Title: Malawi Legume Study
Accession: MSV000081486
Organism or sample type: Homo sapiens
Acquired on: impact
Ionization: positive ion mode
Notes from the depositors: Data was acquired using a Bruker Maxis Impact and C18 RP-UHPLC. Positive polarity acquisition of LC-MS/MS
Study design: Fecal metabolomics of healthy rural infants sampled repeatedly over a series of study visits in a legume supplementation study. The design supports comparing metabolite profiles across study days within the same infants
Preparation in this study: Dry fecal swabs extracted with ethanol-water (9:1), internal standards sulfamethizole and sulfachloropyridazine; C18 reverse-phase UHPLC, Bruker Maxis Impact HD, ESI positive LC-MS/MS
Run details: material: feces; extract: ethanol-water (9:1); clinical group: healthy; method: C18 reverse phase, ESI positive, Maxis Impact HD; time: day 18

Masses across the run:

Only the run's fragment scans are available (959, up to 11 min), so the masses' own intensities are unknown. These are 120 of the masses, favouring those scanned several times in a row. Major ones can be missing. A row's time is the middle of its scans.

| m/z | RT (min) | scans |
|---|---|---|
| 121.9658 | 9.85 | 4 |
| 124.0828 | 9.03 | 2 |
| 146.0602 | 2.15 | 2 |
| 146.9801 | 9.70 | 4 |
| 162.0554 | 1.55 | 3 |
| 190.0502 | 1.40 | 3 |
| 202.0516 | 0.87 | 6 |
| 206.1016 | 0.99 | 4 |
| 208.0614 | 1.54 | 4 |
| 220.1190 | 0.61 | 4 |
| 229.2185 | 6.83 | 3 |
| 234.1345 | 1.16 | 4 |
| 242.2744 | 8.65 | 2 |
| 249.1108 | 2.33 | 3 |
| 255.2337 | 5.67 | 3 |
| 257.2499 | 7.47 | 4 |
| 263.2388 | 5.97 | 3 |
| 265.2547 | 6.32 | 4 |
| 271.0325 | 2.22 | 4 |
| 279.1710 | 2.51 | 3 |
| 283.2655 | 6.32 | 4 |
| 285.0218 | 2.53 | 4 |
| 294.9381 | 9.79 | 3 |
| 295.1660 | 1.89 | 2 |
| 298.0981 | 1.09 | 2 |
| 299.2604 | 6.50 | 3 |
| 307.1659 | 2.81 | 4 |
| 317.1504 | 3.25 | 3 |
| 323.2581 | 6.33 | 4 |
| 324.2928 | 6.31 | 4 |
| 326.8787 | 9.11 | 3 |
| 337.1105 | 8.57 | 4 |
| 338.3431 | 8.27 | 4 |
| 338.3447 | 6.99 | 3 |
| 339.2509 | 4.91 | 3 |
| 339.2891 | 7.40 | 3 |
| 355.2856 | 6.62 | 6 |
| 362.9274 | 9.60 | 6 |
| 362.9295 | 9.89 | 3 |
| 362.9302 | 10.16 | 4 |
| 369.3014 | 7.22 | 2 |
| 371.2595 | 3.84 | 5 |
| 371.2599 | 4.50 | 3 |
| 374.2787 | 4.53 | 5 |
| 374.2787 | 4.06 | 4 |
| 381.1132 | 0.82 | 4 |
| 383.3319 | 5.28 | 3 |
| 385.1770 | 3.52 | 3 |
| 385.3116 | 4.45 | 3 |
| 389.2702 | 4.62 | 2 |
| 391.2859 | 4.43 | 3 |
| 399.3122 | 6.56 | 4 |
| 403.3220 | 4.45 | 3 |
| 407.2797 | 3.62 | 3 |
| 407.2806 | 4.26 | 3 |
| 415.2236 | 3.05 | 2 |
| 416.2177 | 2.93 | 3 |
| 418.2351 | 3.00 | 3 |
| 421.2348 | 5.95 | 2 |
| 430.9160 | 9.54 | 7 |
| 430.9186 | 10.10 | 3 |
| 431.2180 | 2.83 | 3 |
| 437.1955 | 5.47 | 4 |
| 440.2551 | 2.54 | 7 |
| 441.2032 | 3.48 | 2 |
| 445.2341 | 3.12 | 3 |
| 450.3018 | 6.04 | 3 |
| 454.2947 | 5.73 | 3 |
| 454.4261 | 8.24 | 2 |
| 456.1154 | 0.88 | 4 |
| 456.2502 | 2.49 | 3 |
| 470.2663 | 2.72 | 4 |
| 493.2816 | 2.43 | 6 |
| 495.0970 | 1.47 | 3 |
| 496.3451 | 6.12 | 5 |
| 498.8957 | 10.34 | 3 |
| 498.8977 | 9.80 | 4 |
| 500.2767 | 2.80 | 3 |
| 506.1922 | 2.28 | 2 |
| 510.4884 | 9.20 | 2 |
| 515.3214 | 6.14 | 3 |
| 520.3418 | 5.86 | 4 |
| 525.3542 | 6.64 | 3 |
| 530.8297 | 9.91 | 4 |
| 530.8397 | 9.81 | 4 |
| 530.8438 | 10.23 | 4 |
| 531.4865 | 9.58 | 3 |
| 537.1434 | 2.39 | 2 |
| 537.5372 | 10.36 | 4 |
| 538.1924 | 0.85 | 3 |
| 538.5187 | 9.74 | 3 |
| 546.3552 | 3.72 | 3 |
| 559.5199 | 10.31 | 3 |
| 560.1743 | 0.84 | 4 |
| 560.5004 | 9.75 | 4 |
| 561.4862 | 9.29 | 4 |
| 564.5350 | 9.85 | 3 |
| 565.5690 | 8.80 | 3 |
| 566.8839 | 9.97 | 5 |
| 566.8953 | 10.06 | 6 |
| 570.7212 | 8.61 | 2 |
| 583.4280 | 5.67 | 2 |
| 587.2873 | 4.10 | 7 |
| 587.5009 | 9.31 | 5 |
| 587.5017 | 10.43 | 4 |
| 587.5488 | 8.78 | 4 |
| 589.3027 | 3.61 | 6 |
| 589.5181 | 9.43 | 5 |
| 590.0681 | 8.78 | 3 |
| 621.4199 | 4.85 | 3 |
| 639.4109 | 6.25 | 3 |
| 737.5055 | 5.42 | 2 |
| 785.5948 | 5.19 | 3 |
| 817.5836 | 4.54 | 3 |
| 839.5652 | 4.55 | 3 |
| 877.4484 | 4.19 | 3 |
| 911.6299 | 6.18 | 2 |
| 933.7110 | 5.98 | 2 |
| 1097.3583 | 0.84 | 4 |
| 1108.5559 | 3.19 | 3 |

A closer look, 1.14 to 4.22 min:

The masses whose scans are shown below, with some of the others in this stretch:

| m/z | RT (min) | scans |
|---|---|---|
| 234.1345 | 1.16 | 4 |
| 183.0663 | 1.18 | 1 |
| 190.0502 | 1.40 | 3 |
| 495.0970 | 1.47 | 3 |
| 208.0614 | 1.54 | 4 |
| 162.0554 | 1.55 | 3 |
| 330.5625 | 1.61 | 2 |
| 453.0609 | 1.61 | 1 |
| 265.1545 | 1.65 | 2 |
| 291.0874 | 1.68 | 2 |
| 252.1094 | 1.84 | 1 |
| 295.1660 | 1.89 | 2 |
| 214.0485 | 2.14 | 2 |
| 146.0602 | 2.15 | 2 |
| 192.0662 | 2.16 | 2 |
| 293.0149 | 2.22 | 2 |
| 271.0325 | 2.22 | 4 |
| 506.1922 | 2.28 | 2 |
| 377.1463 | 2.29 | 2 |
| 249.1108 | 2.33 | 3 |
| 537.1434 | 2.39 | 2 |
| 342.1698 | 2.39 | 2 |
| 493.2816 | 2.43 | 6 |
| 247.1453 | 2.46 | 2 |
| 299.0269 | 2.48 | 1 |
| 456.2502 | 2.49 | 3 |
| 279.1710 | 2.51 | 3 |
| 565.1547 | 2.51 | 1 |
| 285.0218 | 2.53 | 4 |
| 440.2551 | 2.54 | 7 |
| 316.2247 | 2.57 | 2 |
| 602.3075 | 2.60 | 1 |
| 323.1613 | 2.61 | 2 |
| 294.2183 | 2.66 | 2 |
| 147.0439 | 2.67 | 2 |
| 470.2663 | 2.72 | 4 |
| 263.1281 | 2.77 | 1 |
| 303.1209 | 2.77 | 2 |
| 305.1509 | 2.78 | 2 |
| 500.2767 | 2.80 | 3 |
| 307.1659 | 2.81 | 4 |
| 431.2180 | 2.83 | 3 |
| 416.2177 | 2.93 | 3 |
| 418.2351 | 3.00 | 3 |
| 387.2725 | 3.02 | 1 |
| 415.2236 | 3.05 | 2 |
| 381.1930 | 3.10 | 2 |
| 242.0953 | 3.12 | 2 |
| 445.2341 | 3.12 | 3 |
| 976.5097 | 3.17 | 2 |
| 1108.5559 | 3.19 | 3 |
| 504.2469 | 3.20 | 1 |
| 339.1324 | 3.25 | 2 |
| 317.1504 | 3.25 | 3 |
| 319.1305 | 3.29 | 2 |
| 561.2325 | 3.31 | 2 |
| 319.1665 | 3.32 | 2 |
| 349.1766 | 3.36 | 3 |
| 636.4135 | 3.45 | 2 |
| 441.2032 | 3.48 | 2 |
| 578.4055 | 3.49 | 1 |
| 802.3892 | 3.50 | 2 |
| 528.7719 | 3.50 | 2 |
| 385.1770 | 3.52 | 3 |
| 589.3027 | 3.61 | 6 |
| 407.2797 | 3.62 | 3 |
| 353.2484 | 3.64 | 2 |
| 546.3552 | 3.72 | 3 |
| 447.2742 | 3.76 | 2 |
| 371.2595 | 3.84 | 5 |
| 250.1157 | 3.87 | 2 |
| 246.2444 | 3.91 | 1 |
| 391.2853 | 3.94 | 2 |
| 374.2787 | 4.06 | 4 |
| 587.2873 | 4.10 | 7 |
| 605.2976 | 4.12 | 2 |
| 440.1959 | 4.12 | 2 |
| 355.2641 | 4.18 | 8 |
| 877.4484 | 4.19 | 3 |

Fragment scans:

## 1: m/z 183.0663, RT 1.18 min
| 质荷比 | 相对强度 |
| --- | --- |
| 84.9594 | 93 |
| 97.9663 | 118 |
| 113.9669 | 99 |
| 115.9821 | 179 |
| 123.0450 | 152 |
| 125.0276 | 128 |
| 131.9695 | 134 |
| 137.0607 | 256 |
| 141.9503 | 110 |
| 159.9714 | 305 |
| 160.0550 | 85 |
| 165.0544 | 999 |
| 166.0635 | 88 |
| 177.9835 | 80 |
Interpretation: Ion C9H11O4+, likely [M+H]+ of C9H10O4; structure open.
Fragment ions: m/z 123.0450 C7H7O2+ (loss of C2H4O2); m/z 137.0607 C8H9O2+ (loss of CH2O2); m/z 165.0544 C9H9O3+ (loss of H2O)

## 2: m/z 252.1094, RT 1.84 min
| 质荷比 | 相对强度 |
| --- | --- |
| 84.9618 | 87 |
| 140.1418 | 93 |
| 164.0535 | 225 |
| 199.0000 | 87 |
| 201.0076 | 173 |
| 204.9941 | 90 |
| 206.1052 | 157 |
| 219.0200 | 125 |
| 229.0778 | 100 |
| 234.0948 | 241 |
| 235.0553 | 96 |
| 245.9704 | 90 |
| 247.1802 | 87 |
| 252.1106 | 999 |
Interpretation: Ion formula probably C10H14N5O3+. A better scan would help confirm this.

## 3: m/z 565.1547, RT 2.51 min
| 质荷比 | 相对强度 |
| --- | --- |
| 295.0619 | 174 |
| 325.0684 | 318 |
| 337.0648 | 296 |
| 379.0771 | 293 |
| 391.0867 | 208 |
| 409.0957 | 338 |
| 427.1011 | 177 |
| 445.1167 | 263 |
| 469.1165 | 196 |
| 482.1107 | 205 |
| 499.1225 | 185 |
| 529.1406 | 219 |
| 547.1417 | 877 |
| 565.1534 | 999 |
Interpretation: Schaftoside, O=c1cc(-c2ccc(O)cc2)oc2c(C3OCC(O)C(O)C3O)c(O)c(C3OC(CO)C(O)C(O)C3O)c(O)c12 or a close isomer (C26H28O14, [M+H]+).
Fragment ions: m/z 295.0619 C17H11O5+; m/z 325.0684 C18H13O6+; m/z 391.0867 C15H19O12+; m/z 409.0957 C15H21O13+; m/z 427.1011 C22H19O9+; m/z 445.1167 C22H21O10+; m/z 469.1165 C24H21O10+; m/z 499.1225 C25H23O11+; m/z 547.1417 C26H27O13+ (loss of H2O); m/z 565.1534 precursor
Ranked candidates for C26H28O14 [M+H]+: Schaftoside, O=c1cc(-c2ccc(O)cc2)oc2c(C3OCC(O)C(O)C3O)c(O)c(C3OC(CO)C(O)C(O)C3O)c(O)c12, p=0.48; Isoschaftoside, O=c1cc(-c2ccc(O)cc2)oc2c(C3OC(CO)C(O)C(O)C3O)c(O)c(C3OCC(O)C(O)C3O)c(O)c12, p=0.18; O=c1c(C2OCC(O)C(O)C2O)c(-c2ccc(O)cc2)oc2cc(O)c(C3OC(CO)C(O)C(O)C3O)c(O)c12, p=0.08; Apigenin 6-C-glucoside 8-C-arabinoside, O=c1cc(-c2ccc(O)cc2)oc2c(C3OC(CO)C(O)C3O)c(O)c(C3OC(CO)C(O)C(O)C3O)c(O)c12, p=0.07; O=c1cc(-c2ccc(O)cc2)oc2c(C3OC(CO)C(O)C(O)C3O)c(O)c(C3OC(CO)C(O)C3O)c(O)c12, p=0.05; not listed, p=0.14

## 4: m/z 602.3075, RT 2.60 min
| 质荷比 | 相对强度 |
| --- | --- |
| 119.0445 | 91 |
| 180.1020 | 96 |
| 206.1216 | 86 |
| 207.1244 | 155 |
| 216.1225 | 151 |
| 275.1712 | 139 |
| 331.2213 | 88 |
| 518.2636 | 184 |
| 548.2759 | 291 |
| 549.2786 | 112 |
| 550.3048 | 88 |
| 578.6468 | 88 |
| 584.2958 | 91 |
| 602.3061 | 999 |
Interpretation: Best formula C30H38F3N7O3 as [M+H]+; not identified further.
Fragment ions: m/z 119.0445 C3H7N2O3+; m/z 206.1216 C7H14F2N5+; m/z 548.2759 C30H33F3N7+ (loss of 3 H2O); m/z 584.2958 C30H37F3N7O2+ (loss of H2O); m/z 602.3061 precursor

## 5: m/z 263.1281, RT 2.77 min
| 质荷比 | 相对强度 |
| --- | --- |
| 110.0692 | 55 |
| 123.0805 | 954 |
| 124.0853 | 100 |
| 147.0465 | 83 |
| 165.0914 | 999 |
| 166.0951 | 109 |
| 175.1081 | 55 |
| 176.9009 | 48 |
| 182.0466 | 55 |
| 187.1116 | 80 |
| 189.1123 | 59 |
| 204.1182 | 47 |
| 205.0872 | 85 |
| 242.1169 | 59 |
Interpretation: The ion is C15H19O4+.
Fragment ions: m/z 123.0805 C8H11O+; m/z 165.0914 C10H13O2+ (loss of C5H6O2); m/z 187.1116 C13H15O+ (loss of C2H4O3); m/z 205.0872 C12H13O3+ (loss of C3H6O)

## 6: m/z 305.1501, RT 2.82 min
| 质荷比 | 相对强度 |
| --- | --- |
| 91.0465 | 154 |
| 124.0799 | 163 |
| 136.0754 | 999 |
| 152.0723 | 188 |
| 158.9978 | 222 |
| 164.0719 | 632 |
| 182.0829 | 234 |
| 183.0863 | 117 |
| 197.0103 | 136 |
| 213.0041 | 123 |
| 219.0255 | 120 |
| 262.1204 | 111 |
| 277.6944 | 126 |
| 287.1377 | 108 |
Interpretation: The ion is C16H21N2O4+.
Fragment ions: m/z 136.0754 C8H10NO+; m/z 164.0719 C9H10NO2+; m/z 287.1377 C16H19N2O3+ (loss of H2O)

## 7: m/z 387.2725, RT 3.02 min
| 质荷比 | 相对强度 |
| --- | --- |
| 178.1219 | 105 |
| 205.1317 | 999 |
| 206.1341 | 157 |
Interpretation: The ion is C20H36N4NaO2+.
Fragment ions: m/z 178.1219 C11H16NO+; m/z 205.1317 C10H18N2NaO+

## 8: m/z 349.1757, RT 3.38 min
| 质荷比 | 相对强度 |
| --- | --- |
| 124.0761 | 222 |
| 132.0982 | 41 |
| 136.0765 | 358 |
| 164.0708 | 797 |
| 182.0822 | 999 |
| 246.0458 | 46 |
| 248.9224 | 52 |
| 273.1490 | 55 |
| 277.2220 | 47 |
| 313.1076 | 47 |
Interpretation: Ion C18H25N2O5+, likely [M+H]+ of C18H24N2O5; structure open. A better scan would help confirm this.
Fragment ions: m/z 124.0761 C7H10NO+; m/z 136.0765 C8H10NO+; m/z 164.0708 C9H10NO2+; m/z 182.0822 C9H12NO3+; m/z 273.1490 C17H21O3+ (loss of CH4N2O2)

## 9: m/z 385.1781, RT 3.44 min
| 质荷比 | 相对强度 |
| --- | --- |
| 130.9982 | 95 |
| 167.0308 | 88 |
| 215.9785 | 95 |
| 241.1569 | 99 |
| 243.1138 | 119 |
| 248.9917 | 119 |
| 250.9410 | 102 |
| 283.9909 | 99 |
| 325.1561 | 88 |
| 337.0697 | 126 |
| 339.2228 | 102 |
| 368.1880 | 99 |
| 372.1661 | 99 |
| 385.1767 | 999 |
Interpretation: Ion formula probably C21H25N2O5+. A better scan would help confirm this.

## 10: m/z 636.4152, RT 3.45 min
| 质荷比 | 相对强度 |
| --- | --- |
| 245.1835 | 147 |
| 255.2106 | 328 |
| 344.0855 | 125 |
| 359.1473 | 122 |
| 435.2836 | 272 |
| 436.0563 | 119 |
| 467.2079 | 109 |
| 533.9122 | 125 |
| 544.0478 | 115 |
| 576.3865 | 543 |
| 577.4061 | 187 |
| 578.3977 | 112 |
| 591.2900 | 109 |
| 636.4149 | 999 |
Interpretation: Ion formula probably C35H58NO9+. A better scan would help confirm this.

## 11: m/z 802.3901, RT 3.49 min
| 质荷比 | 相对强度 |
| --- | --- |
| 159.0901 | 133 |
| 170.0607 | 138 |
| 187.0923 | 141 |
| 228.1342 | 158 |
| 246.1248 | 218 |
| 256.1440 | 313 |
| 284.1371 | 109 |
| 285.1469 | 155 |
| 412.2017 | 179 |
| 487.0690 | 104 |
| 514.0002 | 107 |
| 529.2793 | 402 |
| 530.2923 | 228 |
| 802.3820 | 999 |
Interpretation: Ion C40H52N9O9+, likely [M+H]+ of C40H51N9O9; structure open. Class: Carboxylic acids and derivatives. A better scan would help confirm this.
Fragment ions: m/z 170.0607 C11H8NO+; m/z 228.1342 C10H18N3O3+; m/z 246.1248 C13H16N3O2+; m/z 256.1440 C15H18N3O+; m/z 802.3820 precursor

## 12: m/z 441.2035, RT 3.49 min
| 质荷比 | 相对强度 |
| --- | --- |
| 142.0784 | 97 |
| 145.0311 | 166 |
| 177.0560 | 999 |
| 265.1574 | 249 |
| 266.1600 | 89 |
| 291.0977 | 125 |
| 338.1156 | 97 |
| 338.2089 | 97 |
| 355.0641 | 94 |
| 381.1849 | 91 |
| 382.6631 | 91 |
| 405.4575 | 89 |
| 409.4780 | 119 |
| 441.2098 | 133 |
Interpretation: [M+H]+ of C24H28N2O6; probably Diferuloyl putrescine, COc1cc(C=CC(=O)NCCCCNC(=O)C=Cc2ccc(O)c(OC)c2)ccc1O or a near isomer.
Fragment ions: m/z 177.0560 C10H9O3+; m/z 265.1574 C19H21O+; m/z 291.0977 C14H15N2O5+
Ranked candidates for C24H28N2O6 [M+H]+: Diferuloyl putrescine, COc1cc(C=CC(=O)NCCCCNC(=O)C=Cc2ccc(O)c(OC)c2)ccc1O, p=0.30; COc1ccc(C=CC(=O)NCCCCNC(=O)C=Cc2ccc(OC)c(O)c2)cc1O, p=0.07; not listed, p=0.63

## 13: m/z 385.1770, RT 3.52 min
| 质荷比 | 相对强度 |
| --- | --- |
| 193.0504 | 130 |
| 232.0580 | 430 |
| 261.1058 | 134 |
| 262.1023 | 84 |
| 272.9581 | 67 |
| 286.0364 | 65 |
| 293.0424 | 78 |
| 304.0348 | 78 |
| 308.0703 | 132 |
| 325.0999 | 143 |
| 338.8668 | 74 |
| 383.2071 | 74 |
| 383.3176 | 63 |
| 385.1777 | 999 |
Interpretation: Ion formula probably C21H25N2O5+. A better scan would help confirm this.

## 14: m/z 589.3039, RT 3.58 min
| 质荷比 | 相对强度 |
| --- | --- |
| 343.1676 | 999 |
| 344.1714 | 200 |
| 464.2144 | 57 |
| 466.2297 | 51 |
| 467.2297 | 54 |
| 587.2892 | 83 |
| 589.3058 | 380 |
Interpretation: [M+H]+ of C33H40N4O6; best candidate, uncertain: C=CC1=C(C)C(CC2=NC(=Cc3[nH]c(CC4NC(=O)C(C)=C4CC)c(C)c3CCC(=O)O)C(CCC(=O)O)=C2C)NC1=O. Class: Tetrapyrroles and derivatives.
Ranked candidates for C33H40N4O6 [M+H]+: C=CC1=C(C)C(CC2=NC(=Cc3[nH]c(CC4NC(=O)C(C)=C4CC)c(C)c3CCC(=O)O)C(CCC(=O)O)=C2C)NC1=O, p=0.55; not listed, p=0.45

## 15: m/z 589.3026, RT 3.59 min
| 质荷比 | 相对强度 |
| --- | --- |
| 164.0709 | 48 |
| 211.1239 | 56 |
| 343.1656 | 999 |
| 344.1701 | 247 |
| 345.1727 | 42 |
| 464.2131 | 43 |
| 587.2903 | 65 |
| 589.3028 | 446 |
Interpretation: [M+H]+ of C33H40N4O6; best candidate, uncertain: C=CC1=C(C)C(CC2=NC(=Cc3[nH]c(CC4NC(=O)C(C)=C4CC)c(C)c3CCC(=O)O)C(CCC(=O)O)=C2C)NC1=O. Class: Tetrapyrroles and derivatives.
Fragment ions: m/z 164.0709 C9H10NO2+; m/z 211.1239 C14H15N2+; m/z 343.1656 C19H23N2O4+; m/z 589.3028 precursor
Ranked candidates for C33H40N4O6 [M+H]+: C=CC1=C(C)C(CC2=NC(=Cc3[nH]c(CC4NC(=O)C(C)=C4CC)c(C)c3CCC(=O)O)C(CCC(=O)O)=C2C)NC1=O, p=0.59; not listed, p=0.41

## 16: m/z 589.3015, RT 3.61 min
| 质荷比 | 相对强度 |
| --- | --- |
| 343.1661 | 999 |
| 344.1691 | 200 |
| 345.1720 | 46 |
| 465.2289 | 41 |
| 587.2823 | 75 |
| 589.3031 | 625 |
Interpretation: [M+H]+ of C33H40N4O6; best candidate, uncertain: C=CC1=C(C)C(CC2=NC(=Cc3[nH]c(CC4NC(=O)C(C)=C4CC)c(C)c3CCC(=O)O)C(CCC(=O)O)=C2C)NC1=O. Class: Tetrapyrroles and derivatives.
Fragment ions: m/z 343.1661 C19H23N2O4+; m/z 465.2289 C28H33O6+; m/z 589.3031 precursor
Ranked candidates for C33H40N4O6 [M+H]+: C=CC1=C(C)C(CC2=NC(=Cc3[nH]c(CC4NC(=O)C(C)=C4CC)c(C)c3CCC(=O)O)C(CCC(=O)O)=C2C)NC1=O, p=0.59; not listed, p=0.41

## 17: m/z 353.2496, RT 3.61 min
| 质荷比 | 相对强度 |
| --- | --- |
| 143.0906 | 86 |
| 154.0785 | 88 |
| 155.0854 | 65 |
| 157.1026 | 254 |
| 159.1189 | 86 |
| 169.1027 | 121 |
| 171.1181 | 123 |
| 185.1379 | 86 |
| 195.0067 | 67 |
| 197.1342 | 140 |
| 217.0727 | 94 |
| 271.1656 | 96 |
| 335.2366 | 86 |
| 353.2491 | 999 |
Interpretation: Ion formula probably C24H33O2+.

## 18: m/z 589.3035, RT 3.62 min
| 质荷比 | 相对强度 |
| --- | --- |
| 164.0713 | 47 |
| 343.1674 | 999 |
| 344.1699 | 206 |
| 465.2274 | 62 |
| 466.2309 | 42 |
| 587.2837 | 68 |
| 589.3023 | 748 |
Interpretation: [M+H]+ of C33H40N4O6; best candidate, uncertain: C=CC1=C(C)C(CC2=NC(=Cc3[nH]c(CC4NC(=O)C(C)=C4CC)c(C)c3CCC(=O)O)C(CCC(=O)O)=C2C)NC1=O. Class: Tetrapyrroles and derivatives.
Fragment ions: m/z 164.0713 C9H10NO2+; m/z 465.2274 C28H33O6+; m/z 466.2309 C26H32N3O5+; m/z 589.3023 precursor
Ranked candidates for C33H40N4O6 [M+H]+: C=CC1=C(C)C(CC2=NC(=Cc3[nH]c(CC4NC(=O)C(C)=C4CC)c(C)c3CCC(=O)O)C(CCC(=O)O)=C2C)NC1=O, p=0.59; not listed, p=0.41

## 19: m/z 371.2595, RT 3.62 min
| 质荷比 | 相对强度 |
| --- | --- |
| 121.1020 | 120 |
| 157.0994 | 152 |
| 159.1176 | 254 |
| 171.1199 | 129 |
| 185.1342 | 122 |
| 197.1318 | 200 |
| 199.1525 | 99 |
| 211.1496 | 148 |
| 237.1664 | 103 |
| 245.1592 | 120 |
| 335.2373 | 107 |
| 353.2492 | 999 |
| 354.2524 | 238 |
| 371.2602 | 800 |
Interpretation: Ion C24H35O3+, likely [M+H-2H2O]+ of C24H38O5; structure open.
Fragment ions: m/z 121.1020 C9H13+; m/z 159.1176 C12H15+; m/z 197.1318 C15H17+; m/z 211.1496 C16H19+; m/z 335.2373 C24H31O+ (loss of 2 H2O); m/z 353.2492 C24H33O2+ (loss of H2O); m/z 371.2602 precursor

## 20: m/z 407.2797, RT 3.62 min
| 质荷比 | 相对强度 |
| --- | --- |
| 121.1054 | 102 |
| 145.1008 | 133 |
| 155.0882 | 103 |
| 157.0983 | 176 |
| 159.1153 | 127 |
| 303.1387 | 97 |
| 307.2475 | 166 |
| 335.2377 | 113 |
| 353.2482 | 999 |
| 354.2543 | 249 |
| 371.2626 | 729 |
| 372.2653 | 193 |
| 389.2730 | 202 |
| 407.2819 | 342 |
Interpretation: The ion is C24H39O5+.

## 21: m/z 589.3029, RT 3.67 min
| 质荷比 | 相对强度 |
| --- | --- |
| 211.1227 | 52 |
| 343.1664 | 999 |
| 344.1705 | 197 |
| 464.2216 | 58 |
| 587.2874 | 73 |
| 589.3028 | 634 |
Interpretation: [M+H]+ of C33H40N4O6; best candidate, uncertain: C=CC1=C(C)C(CC2=NC(=Cc3[nH]c(CC4NC(=O)C(C)=C4CC)c(C)c3CCC(=O)O)C(CCC(=O)O)=C2C)NC1=O.
Fragment ions: m/z 211.1227 C14H15N2+; m/z 343.1664 C19H23N2O4+; m/z 589.3028 precursor
Ranked candidates for C33H40N4O6 [M+H]+: C=CC1=C(C)C(CC2=NC(=Cc3[nH]c(CC4NC(=O)C(C)=C4CC)c(C)c3CCC(=O)O)C(CCC(=O)O)=C2C)NC1=O, p=0.59; not listed, p=0.41

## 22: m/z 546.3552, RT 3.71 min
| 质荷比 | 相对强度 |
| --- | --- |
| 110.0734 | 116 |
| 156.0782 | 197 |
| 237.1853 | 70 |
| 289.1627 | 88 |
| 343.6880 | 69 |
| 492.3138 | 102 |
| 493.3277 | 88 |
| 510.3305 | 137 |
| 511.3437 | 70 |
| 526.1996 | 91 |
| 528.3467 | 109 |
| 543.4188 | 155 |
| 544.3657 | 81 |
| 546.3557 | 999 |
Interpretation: Ion formula probably C30H48N3O6+.

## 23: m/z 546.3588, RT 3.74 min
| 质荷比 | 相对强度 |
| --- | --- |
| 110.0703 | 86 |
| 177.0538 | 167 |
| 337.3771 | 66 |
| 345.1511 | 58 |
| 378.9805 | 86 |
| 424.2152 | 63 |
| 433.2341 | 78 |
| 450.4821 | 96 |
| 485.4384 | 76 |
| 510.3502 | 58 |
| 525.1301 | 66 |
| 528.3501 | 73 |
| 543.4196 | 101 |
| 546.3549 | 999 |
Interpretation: Ion formula probably C30H48N3O6+. A better scan would help confirm this.

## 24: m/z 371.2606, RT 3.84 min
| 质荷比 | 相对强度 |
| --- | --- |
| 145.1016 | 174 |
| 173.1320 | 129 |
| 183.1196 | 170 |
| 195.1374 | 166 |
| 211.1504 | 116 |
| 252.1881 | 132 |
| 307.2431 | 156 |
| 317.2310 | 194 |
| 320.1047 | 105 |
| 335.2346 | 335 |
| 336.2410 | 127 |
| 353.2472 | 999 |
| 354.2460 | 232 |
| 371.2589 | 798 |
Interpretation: Ion formula probably C24H35O3+.
Fragment ions: m/z 145.1016 C11H13+; m/z 173.1320 C13H17+; m/z 195.1374 C12H19O2+; m/z 307.2431 C23H31+ (loss of CH2O2 + H2O); m/z 335.2346 C24H31O+ (loss of 2 H2O); m/z 353.2472 C24H33O2+ (loss of H2O); m/z 371.2589 precursor

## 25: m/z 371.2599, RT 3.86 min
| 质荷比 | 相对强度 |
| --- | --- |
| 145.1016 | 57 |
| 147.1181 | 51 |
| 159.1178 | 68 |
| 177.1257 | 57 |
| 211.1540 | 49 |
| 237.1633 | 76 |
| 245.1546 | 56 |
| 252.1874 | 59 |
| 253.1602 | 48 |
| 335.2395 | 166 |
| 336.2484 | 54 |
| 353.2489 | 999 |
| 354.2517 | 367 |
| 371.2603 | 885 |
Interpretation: Ion C24H35O3+, likely [M+H-2H2O]+ of C24H38O5; structure open.
Fragment ions: m/z 145.1016 C11H13+; m/z 147.1181 C11H15+; m/z 159.1178 C12H15+; m/z 237.1633 C18H21+; m/z 245.1546 C16H21O2+; m/z 253.1602 C18H21O+; m/z 335.2395 C24H31O+ (loss of 2 H2O); m/z 353.2489 C24H33O2+ (loss of H2O); m/z 371.2603 precursor
Ranked candidates for C24H38O5 [M+H-2H2O]+: CC(CCC(=O)O)C1CCC2C3C(=CC(O)C12C)C1(C)CCC(O)CC1CC3O, p=0.12; CC(CCC(=O)O)C1CCC2C3C(=O)C(O)C4CC(O)CCC4(C)C3CCC12C, p=0.10; CC(CCC(=O)O)C1CCC2C3C(O)C=C4CC(O)CCC4(C)C3C(O)CC12C, p=0.03; not listed, p=0.75

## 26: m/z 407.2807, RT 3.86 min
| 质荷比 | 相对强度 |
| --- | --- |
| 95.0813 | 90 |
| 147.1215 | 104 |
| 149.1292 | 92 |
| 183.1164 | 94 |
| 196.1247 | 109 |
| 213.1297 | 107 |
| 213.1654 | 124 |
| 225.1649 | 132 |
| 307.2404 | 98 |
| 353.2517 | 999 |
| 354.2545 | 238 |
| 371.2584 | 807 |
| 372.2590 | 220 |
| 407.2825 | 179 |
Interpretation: The ion is C24H39O5+.

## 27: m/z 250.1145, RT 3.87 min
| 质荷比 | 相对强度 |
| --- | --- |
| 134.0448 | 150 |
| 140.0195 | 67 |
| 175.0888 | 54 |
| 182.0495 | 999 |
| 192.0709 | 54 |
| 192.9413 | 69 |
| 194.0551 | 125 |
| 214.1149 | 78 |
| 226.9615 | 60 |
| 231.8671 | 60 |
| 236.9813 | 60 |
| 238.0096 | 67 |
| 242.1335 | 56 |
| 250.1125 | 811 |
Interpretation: Ion C11H16N5S+, likely [M+H]+ of C11H15N5S; structure open. A better scan would help confirm this.
Fragment ions: m/z 182.0495 C6H8N5S+ (loss of C5H8); m/z 250.1125 precursor
Ranked candidates for C11H15N5S [M+H]+: N-(3-methylbut-2-enyl)-2-methylsulfanyl-7H-purin-6-amine, CSc1nc(NCC=C(C)C)c2[nH]cnc2n1, p=0.43; not listed, p=0.57

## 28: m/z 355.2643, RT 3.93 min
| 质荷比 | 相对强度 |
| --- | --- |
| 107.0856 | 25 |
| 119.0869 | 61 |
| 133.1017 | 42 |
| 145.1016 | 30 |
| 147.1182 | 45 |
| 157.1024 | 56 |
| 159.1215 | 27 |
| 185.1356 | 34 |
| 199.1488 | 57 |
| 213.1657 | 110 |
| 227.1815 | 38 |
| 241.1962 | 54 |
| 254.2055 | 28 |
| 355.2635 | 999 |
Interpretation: The ion is C24H35O2+. Possibly formed in the source.

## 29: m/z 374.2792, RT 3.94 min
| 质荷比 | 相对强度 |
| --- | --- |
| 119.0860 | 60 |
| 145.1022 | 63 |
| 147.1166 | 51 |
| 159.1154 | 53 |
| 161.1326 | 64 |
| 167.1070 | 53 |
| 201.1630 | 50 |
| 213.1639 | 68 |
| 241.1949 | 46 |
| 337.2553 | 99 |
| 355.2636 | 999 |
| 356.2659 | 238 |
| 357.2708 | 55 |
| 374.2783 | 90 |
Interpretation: Ranked ion formulas (unconfirmed): C22H36N3O2+, score 0.26. Fragments with one fitting formula: 161.1326 C12H17+, 147.1166 C11H15+, 145.1022 C11H13+, 119.0860 C9H11+.

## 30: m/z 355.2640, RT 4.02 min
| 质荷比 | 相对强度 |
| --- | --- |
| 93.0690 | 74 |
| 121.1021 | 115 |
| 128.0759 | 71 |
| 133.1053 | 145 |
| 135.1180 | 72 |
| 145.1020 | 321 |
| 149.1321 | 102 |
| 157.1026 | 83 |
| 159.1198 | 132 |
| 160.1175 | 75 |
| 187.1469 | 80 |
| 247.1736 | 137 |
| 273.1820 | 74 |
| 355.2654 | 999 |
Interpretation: The ion is C24H35O2+.

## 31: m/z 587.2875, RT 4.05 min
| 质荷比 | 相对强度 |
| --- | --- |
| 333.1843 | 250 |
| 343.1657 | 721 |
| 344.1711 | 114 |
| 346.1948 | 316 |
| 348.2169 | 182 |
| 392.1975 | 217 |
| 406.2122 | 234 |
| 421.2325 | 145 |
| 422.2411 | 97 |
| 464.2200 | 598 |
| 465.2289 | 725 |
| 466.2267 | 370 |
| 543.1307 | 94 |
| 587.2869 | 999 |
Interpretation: Ion C33H39N4O6+, likely [M+H]+ of C33H38N4O6; structure open.
Fragment ions: m/z 333.1843 C23H25O2+; m/z 343.1657 C19H23N2O4+; m/z 346.1948 C15H28N3O6+; m/z 348.2169 C20H30NO4+; m/z 392.1975 C23H26N3O3+; m/z 406.2122 C24H28N3O3+; m/z 421.2325 C22H33N2O6+; m/z 587.2869 precursor
Ranked candidates for C33H38N4O6 [M+H]+: C=CC1=C(C)C(Cc2[nH]c(C=c3[nH]c(=CC4=NC(=O)C(C)C4=CC)c(C)c3CCC(=O)O)c(CCC(=O)O)c2C)NC1=O, p=0.32; Phycourobilin, C=CC1=C(C)C(CC2=NC(=Cc3[nH]c(CC4NC(=O)C(C)=C4C=C)c(C)c3CCC(=O)O)C(CCC(=O)O)=C2C)NC1=O, p=0.12; not listed, p=0.56

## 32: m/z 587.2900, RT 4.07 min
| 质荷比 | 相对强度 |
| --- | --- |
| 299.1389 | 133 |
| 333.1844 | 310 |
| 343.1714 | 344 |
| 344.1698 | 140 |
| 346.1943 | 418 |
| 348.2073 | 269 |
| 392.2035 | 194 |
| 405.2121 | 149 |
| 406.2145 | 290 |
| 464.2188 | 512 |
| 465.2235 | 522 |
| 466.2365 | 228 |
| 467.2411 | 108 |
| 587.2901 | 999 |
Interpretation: Ion C33H39N4O6+, likely [M+H]+ of C33H38N4O6; structure open. Class: Tetrapyrroles and derivatives.
Fragment ions: m/z 299.1389 C17H19N2O3+; m/z 333.1844 C23H25O2+; m/z 343.1714 C24H23O2+; m/z 346.1943 C22H24N3O+; m/z 348.2073 C22H26N3O+; m/z 392.2035 C28H26NO+; m/z 405.2121 C20H29N4O5+; m/z 587.2901 precursor
Ranked candidates for C33H38N4O6 [M+H]+: C=CC1=C(C)C(Cc2[nH]c(C=c3[nH]c(=CC4=NC(=O)C(C)C4=CC)c(C)c3CCC(=O)O)c(CCC(=O)O)c2C)NC1=O, p=0.45; not listed, p=0.55

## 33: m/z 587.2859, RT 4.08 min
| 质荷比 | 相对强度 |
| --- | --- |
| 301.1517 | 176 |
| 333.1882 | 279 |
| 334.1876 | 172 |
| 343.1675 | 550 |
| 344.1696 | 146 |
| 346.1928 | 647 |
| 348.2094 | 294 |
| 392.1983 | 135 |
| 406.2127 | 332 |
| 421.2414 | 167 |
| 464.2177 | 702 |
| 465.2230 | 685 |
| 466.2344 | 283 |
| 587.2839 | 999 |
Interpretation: Ion C33H39N4O6+, likely [M+H]+ of C33H38N4O6; structure open. Class: Tetrapyrroles and derivatives.
Fragment ions: m/z 301.1517 C12H21N4O5+; m/z 346.1928 C22H24N3O+; m/z 348.2094 C22H26N3O+; m/z 406.2127 C24H28N3O3+; m/z 464.2177 C26H30N3O5+; m/z 587.2839 precursor
Ranked candidates for C33H38N4O6 [M+H]+: C=CC1=C(C)C(Cc2[nH]c(C=c3[nH]c(=CC4=NC(=O)C(C)C4=CC)c(C)c3CCC(=O)O)c(CCC(=O)O)c2C)NC1=O, p=0.45; not listed, p=0.55

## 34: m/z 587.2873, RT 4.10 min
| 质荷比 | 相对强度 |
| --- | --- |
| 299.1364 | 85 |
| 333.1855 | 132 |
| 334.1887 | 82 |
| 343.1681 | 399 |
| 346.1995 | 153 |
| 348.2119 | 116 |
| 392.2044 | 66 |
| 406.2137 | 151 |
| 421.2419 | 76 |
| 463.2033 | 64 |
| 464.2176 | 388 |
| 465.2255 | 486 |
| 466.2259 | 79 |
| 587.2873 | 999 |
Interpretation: Ion C33H39N4O6+, likely [M+H]+ of C33H38N4O6; structure open. Class: Tetrapyrroles and derivatives.
Fragment ions: m/z 299.1364 C12H19N4O5+; m/z 333.1855 C23H25O2+; m/z 348.2119 C15H30N3O6+; m/z 392.2044 C21H30NO6+; m/z 463.2033 C30H27N2O3+; m/z 464.2176 C26H30N3O5+; m/z 587.2873 precursor
Ranked candidates for C33H38N4O6 [M+H]+: C=CC1=C(C)C(Cc2[nH]c(C=c3[nH]c(=CC4=NC(=O)C(C)C4=CC)c(C)c3CCC(=O)O)c(CCC(=O)O)c2C)NC1=O, p=0.45; not listed, p=0.55

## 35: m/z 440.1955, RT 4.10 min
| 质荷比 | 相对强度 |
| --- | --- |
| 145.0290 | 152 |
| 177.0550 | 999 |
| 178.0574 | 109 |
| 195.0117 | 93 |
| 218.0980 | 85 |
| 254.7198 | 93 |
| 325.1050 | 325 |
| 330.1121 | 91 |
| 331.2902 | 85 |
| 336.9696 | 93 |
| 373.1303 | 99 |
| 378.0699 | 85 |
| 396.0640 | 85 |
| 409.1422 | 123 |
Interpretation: Ion formula probably C21H30NO9+. A better scan would help confirm this.
Fragment ions: m/z 145.0290 C9H5O2+; m/z 177.0550 C10H9O3+; m/z 218.0980 C16H12N+; m/z 325.1050 C19H17O5+; m/z 373.1303 C20H21O7+

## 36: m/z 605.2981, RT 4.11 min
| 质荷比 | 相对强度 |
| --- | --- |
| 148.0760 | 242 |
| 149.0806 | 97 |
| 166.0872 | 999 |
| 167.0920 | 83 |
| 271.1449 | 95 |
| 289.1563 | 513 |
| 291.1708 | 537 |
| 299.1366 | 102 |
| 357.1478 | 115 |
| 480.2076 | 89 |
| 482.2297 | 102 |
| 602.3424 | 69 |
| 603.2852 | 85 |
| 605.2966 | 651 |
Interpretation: Ion C33H41N4O7+, likely [M+H]+ of C33H40N4O7; structure open. Class: Tetrapyrroles and derivatives.
Fragment ions: m/z 148.0760 C9H10NO+; m/z 166.0872 C9H12NO2+; m/z 271.1449 C16H19N2O2+; m/z 289.1563 C16H21N2O3+; m/z 291.1708 C16H23N2O3+; m/z 357.1478 C24H21O3+; m/z 605.2966 precursor

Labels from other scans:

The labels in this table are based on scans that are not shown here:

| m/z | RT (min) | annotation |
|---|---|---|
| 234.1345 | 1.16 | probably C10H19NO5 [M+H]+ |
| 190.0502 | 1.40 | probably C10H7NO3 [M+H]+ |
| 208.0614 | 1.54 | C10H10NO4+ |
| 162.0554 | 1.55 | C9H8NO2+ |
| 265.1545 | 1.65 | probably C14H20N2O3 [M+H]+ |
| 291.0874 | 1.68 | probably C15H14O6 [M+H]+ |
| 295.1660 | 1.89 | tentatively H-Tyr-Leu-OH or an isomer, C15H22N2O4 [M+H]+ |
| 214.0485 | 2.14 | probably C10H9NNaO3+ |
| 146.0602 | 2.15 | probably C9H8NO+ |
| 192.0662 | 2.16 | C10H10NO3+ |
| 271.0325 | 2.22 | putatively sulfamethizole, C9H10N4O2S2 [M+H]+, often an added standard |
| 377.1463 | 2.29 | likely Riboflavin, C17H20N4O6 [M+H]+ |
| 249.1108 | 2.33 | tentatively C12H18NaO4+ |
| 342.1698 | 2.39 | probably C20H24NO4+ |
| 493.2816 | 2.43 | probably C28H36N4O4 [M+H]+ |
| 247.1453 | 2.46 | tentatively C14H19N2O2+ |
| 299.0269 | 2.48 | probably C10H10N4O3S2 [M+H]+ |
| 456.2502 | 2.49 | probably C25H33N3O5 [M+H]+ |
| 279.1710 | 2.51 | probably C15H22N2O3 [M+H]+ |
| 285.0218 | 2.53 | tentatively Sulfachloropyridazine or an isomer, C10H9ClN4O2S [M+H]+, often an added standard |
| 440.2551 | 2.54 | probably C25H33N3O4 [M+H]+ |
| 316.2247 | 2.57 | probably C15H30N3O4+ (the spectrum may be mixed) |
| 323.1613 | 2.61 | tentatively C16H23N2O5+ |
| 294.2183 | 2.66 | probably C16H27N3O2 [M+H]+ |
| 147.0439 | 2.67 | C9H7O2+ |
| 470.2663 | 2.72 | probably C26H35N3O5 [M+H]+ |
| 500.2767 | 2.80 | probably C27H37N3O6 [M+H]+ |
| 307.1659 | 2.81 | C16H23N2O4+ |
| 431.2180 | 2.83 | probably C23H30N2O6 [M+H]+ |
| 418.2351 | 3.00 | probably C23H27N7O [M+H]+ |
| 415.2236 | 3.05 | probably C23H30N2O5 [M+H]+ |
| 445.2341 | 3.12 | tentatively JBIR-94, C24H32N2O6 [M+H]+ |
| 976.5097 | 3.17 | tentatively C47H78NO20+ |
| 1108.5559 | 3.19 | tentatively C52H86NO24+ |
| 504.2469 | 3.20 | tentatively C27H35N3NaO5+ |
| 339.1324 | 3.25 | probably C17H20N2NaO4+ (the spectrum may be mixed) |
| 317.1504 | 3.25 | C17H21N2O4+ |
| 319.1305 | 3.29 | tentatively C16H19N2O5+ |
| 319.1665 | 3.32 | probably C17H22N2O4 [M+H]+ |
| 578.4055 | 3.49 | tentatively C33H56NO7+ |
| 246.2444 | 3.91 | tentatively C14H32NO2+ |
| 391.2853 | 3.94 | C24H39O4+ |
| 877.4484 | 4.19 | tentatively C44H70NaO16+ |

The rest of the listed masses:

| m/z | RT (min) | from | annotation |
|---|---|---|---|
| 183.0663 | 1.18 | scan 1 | probably C9H10O4 [M+H]+ |
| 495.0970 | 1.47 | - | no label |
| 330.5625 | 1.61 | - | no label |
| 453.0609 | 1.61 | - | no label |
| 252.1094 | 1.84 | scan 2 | tentatively C10H14N5O3+ |
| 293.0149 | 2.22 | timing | probably [M+Na]+ of the molecule that gives 271.0325 (putatively sulfamethizole), often an added standard |
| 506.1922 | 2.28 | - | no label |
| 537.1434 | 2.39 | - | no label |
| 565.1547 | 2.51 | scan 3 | Schaftoside or an isomer, C26H28O14 [M+H]+ |
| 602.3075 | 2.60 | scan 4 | probably C30H38F3N7O3 [M+H]+ |
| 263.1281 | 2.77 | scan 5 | C15H19O4+ |
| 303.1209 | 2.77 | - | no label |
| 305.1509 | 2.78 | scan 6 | C16H21N2O4+ |
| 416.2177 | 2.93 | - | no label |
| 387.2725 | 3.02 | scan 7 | C20H36N4NaO2+ |
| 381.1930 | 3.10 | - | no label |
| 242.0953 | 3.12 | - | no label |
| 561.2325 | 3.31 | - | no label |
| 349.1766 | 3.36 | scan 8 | probably C18H24N2O5 [M+H]+ |
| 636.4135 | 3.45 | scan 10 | tentatively C35H58NO9+ |
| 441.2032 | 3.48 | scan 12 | likely Diferuloyl putrescine or an isomer, C24H28N2O6 [M+H]+ |
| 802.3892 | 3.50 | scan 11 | probably C40H51N9O9 [M+H]+ |
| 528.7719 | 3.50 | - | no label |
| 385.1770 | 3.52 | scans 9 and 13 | tentatively C21H25N2O5+ |
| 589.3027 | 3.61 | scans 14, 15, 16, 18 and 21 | tentatively C=CC1=C(C)C(CC2=NC(=Cc3[nH]c(CC4NC(=O)C(C)=C4CC)c(C)c3CCC(=O)O)C(CCC(=O)O)=C2C)NC1=O, C33H40N4O6 [M+H]+ |
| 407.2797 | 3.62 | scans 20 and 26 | probably C24H39O5+ |
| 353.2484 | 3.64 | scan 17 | tentatively C24H33O2+ |
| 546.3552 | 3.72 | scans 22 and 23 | tentatively C30H48N3O6+ |
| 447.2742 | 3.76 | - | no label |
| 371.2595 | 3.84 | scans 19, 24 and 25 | probably C24H38O5 [M+H-2H2O]+ |
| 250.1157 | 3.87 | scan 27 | probably C11H15N5S [M+H]+ |
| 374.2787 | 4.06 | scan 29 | no label |
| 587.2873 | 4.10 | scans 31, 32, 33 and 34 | probably C33H38N4O6 [M+H]+ |
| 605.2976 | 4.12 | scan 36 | probably C33H40N4O7 [M+H]+ |
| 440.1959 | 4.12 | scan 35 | tentatively C21H30NO9+ |
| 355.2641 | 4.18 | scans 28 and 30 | probably C24H35O2+ |

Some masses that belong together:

- At 2.22 min, 2 masses probably come from one molecule, putatively sulfamethizole (C9H10N4O2S2), often an added standard: 271.0325 [M+H]+ and 293.0149 [M+Na]+.